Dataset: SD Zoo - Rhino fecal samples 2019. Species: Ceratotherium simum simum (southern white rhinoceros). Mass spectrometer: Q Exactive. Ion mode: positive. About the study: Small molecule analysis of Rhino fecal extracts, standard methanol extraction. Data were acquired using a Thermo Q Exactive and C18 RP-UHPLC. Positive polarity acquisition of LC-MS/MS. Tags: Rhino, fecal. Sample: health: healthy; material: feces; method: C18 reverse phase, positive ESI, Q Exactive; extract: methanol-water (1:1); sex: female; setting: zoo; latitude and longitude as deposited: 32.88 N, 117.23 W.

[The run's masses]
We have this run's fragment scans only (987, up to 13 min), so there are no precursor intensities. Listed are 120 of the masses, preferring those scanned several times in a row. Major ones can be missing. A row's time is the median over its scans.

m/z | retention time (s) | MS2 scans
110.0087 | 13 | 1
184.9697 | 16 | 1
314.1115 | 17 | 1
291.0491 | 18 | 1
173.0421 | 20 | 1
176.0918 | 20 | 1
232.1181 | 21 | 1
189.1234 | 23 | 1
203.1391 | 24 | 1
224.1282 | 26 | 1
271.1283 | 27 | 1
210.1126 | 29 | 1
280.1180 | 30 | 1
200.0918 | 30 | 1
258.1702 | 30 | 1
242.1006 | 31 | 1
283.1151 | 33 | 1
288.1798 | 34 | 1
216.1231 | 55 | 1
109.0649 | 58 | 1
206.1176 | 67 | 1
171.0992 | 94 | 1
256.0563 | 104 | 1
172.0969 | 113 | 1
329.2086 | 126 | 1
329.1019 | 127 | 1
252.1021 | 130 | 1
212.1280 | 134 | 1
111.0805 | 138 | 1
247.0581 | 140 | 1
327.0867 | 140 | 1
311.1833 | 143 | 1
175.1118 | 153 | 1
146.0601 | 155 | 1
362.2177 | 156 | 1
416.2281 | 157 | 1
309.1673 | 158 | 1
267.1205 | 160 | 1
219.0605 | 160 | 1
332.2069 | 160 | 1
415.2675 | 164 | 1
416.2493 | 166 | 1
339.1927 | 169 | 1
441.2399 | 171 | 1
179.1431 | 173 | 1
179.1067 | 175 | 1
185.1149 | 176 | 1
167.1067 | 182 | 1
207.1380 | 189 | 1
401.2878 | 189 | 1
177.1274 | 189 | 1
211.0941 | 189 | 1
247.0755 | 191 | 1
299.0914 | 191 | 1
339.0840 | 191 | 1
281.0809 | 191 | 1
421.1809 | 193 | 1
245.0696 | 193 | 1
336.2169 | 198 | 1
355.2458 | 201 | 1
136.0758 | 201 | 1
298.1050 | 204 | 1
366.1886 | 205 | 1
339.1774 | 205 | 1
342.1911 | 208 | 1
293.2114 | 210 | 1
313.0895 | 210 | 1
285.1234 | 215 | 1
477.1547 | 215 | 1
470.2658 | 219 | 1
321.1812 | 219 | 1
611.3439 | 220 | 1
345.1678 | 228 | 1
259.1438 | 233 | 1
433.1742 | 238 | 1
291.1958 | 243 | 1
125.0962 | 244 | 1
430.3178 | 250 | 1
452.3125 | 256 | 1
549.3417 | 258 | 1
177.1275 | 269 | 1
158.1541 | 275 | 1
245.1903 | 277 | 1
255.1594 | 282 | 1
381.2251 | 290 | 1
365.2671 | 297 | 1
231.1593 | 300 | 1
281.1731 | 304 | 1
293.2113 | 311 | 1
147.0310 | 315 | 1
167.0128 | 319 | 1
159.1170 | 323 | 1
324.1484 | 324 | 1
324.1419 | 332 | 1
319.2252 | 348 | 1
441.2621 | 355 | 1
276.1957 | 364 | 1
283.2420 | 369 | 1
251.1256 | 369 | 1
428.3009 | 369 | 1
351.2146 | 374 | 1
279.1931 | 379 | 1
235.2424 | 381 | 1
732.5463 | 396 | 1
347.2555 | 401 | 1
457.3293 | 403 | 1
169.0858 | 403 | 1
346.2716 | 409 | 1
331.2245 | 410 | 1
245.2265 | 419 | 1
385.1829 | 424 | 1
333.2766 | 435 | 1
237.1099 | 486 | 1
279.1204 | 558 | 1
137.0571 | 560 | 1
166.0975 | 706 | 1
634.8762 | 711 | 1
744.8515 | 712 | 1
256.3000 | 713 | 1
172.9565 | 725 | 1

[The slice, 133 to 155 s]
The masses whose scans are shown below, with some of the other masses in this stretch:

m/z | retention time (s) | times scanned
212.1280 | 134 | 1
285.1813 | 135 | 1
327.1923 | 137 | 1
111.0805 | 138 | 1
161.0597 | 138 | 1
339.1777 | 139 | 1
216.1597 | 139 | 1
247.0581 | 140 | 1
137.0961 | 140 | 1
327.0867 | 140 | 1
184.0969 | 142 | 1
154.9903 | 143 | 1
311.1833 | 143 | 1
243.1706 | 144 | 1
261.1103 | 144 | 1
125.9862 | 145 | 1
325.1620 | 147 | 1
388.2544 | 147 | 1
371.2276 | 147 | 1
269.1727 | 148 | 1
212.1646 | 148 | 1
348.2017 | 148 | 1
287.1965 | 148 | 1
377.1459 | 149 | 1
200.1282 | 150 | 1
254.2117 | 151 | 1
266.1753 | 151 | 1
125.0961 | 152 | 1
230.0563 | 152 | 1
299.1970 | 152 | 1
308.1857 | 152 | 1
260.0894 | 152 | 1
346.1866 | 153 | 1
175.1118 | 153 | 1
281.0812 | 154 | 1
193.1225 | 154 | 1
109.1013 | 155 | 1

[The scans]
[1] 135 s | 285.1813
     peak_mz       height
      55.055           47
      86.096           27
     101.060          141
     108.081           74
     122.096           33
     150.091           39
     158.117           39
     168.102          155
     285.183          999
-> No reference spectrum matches. Tentative formulas, best first: C14H25N2O4+, score 0.86. Top candidate: [M+H]+ of C14H24N2O4. Fragments with one fitting formula: 150.091 C9H12NO+, 108.081 C7H10N+, 101.060 C5H9O2+, 86.096 C5H12N+, 55.055 C4H7+. Commonly read as 86.096 (leucine or isoleucine immonium), though other structures fit.

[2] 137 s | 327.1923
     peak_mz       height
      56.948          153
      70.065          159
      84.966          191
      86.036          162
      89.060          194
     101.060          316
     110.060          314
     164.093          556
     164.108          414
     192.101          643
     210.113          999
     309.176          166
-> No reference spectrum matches. Formula: undetermined. Fragments with one fitting formula: 164.108 C10H14NO+, 164.093 C7H10N5+, 110.060 C6H8NO+, 101.060 C5H9O2+, 89.060 C4H9O2+. Commonly read as 89.060 (polyethylene glycol unit), though other structures fit.

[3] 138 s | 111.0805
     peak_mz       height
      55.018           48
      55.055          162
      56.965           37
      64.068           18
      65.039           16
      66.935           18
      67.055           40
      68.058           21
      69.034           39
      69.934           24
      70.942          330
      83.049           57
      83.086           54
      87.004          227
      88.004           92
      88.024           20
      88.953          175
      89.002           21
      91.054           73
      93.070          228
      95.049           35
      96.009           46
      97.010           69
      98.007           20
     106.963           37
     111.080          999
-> Fragment formulas: 93.070 C7H9+, 83.086 C6H11+, 83.049 C5H7O+, 67.055 C5H7+, 55.055 C4H7+, 55.018 C3H3O+. Ion formula C7H11O+; adduct and structure open.

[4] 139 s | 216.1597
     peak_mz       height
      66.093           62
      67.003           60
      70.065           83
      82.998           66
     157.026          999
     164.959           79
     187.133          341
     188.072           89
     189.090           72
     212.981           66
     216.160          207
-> Ion formula C11H22NO3+; adduct and structure open. A better scan would help confirm this. Much of the strong signal is not assigned to this ion.

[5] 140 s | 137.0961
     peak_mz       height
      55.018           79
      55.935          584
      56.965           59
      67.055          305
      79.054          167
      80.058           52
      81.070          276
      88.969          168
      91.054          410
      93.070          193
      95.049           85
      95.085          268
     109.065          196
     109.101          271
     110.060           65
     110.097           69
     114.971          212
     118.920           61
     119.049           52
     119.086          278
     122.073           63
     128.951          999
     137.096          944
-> Fragment formulas: 119.086 C9H11+, 91.054 C7H7+, 67.055 C5H7+. Ion formula C9H13O+; adduct and structure open. (p = 1.00)

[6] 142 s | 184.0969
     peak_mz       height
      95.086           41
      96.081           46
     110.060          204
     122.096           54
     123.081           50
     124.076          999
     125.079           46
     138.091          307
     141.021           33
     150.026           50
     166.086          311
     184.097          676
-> Assigned ions: 166.086 C9H12NO2+, 138.091 C8H12NO+, 124.076 C7H10NO+. Ion C9H14NO3+, likely [M+H]+ of C9H13NO3; structure open. (p = 0.92).
Ranked candidates for C9H13NO3 [M+H]+: CC1(C)OC(=O)C2C(=O)NCCC21, p=7%; O=C(O)CC12CCCN1C(=O)CC2 (in silico), p=4%; not listed, p=89%

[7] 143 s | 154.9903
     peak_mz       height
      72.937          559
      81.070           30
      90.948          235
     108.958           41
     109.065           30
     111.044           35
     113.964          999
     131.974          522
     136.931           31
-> Reads as inorganic or metal-containing ion. (p = 0.80)

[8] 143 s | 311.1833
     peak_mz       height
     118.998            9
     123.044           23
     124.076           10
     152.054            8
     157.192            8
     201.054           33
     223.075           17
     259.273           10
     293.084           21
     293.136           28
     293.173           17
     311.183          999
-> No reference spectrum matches. Formula: undetermined. Losses from the precursor: H2O to 293.173. Fragments with one fitting formula: 124.076 C7H10NO+, 123.044 C7H7O2+.

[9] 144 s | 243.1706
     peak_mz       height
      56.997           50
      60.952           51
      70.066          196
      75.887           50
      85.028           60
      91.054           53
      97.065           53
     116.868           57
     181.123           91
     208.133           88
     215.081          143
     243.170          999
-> Peaks explained: 208.133 C12H18NO2+, 181.123 C11H17O2+, 97.065 C6H9O+, 91.054 C7H7+, 85.028 C4H5O2+, 70.066 C4H8N+. Tentative composition C12H23N2O3+. (p = 0.71)

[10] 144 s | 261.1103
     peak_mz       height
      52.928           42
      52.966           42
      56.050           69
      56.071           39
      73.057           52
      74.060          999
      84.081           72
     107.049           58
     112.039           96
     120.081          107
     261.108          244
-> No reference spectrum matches. Formula: undetermined. Fragments with one fitting formula: 120.081 C8H10N+, 112.039 C5H6NO2+, 84.081 C5H10N+, 74.060 C3H8NO+, 56.050 C3H6N+.

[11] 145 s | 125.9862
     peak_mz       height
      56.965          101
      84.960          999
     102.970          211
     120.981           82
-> Probably not a sample metabolite as such: calcium adduct ion, CaC3H4NO2+. (p = 0.65)

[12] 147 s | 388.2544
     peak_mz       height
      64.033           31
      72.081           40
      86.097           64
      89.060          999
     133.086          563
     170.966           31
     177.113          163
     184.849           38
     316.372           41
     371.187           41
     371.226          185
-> Assigned product ions: 177.113 C8H17O4+, 133.086 C6H13O3+, 89.060 C4H9O2+. Likely Octaethylene glycol, OCCOCCOCCOCCOCCOCCOCCOCCO (C16H34O9, [M+NH4]+). (p = 0.89). Likely class: Organooxygen compounds.
Ranked candidates for C16H34O9 [M+NH4]+: Octaethylene glycol, OCCOCCOCCOCCOCCOCCOCCOCCO, p=89%; not listed, p=11%

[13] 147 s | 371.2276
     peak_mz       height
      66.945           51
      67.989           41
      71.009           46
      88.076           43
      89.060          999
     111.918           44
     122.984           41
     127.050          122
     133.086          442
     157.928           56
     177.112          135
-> Comes out with scan 12, and the two masses fit one molecule, C16H34O9, as [M+NH4]+ there and [M+H]+ here. Fragment formulas: 133.086 C6H13O3+, 89.060 C4H9O2+. Likely Octaethylene glycol, OCCOCCOCCOCCOCCOCCOCCOCCO (C16H34O9, [M+H]+). (p = 0.89). Likely class: Organooxygen compounds.
Ranked candidates for C16H34O9 [M+H]+: Octaethylene glycol, OCCOCCOCCOCCOCCOCCOCCOCCO, p=89%; not listed, p=11%

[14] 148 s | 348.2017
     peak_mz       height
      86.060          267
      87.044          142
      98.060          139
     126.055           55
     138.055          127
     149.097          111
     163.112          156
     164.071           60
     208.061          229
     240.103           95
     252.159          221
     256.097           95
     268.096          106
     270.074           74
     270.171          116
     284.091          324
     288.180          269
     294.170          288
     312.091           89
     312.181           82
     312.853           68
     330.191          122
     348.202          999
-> Peaks explained: 294.170 C16H24NO4+, 288.180 C14H26NO5+, 252.159 C14H22NO3+, 86.060 C4H8NO+. Tentative composition C16H30NO7+. (p = 0.79)

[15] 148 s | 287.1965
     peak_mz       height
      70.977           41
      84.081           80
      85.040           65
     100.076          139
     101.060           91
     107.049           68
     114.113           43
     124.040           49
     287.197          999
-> Peaks explained: 101.060 C5H9O2+, 100.076 C5H10NO+, 84.081 C5H10N+. Tentative composition C14H27N2O4+. (p = 0.68)

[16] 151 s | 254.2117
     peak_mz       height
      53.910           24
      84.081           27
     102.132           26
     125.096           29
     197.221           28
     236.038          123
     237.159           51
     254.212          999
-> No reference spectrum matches. Formula: undetermined. Fragments with one fitting formula: 125.096 C8H13O+, 84.081 C5H10N+. Commonly read as 84.081 (lysine or pipecolate immonium), though other structures fit.

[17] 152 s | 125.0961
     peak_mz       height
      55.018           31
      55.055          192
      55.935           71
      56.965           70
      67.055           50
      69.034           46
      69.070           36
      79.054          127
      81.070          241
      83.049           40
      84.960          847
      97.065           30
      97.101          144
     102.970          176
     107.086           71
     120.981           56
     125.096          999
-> Fragment formulas: 81.070 C6H9+, 55.055 C4H7+. Ion C8H13O+, likely [M+H]+ of C8H12O; structure open.

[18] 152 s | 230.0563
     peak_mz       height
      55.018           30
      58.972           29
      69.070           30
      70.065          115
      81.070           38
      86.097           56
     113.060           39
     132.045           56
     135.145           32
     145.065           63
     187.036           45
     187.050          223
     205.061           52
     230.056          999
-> Tentative composition C11H8N3O3+. A better scan would help confirm this.

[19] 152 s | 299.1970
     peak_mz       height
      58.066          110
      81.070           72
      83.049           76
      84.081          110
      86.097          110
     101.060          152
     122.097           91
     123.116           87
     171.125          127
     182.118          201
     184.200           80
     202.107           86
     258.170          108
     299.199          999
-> Tentative composition C15H27N2O4+. This ion alone may not settle the call. (p = 0.74)

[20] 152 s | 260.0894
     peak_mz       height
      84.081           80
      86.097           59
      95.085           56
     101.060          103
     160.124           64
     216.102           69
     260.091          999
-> Ion C12H15NNaO4+, likely [M+Na]+ of C12H15NO4; structure open. This ion alone may not settle the call. (p = 0.82)

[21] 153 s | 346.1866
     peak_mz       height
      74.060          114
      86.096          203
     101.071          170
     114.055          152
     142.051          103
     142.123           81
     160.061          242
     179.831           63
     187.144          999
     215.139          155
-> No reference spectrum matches. Formula: undetermined. Fragments with one fitting formula: 160.061 C6H10NO4+, 114.055 C5H8NO2+, 101.071 C4H9N2O+, 86.096 C5H12N+, 74.060 C3H8NO+. Commonly read as 86.096 (leucine or isoleucine immonium), though other structures fit.

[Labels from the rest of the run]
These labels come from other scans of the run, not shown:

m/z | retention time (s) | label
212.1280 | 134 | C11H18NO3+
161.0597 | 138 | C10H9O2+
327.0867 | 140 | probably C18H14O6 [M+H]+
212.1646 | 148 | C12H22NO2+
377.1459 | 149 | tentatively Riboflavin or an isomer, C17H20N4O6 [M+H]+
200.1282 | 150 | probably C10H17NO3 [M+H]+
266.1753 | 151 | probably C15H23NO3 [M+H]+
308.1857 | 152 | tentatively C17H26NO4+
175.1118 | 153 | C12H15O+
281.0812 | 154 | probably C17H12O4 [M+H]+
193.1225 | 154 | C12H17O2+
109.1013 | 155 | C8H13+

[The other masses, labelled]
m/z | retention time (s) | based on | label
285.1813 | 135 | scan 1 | not assigned
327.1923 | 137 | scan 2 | not assigned
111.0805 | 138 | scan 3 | probably C7H11O+
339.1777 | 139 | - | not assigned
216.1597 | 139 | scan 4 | probably C11H22NO3+ (the spectrum may be mixed)
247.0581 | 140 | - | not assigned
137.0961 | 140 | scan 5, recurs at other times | C9H13O+ (perhaps background, or a peak's tail)
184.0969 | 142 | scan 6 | probably C9H13NO3 [M+H]+
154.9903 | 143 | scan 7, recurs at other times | probably an inorganic or metal-containing ion (perhaps background, or a peak's tail)
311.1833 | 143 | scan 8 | not assigned
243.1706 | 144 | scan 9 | tentatively C12H23N2O3+
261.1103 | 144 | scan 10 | not assigned
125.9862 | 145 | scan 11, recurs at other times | probably a calcium adduct ion (perhaps background, or a peak's tail)
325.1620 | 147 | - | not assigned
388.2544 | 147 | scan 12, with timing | probably [M+NH4]+ of the molecule that gives 371.2276 (likely Octaethylene glycol), usually a lab contaminant
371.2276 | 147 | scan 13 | likely Octaethylene glycol, C16H34O9 [M+H]+, usually a lab contaminant
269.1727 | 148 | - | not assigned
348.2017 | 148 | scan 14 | tentatively C16H30NO7+
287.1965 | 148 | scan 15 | tentatively C14H27N2O4+
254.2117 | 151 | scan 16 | not assigned
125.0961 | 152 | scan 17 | probably C8H12O [M+H]+
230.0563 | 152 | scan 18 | tentatively C11H8N3O3+
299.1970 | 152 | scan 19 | tentatively C15H27N2O4+
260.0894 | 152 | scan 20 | probably C12H15NO4 [M+Na]+
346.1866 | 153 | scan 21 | not assigned

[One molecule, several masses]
- At 147 s, 2 masses probably come from one molecule, likely Octaethylene glycol (C16H34O9), usually a lab contaminant: 371.2276 [M+H]+ and 388.2544 [M+NH4]+.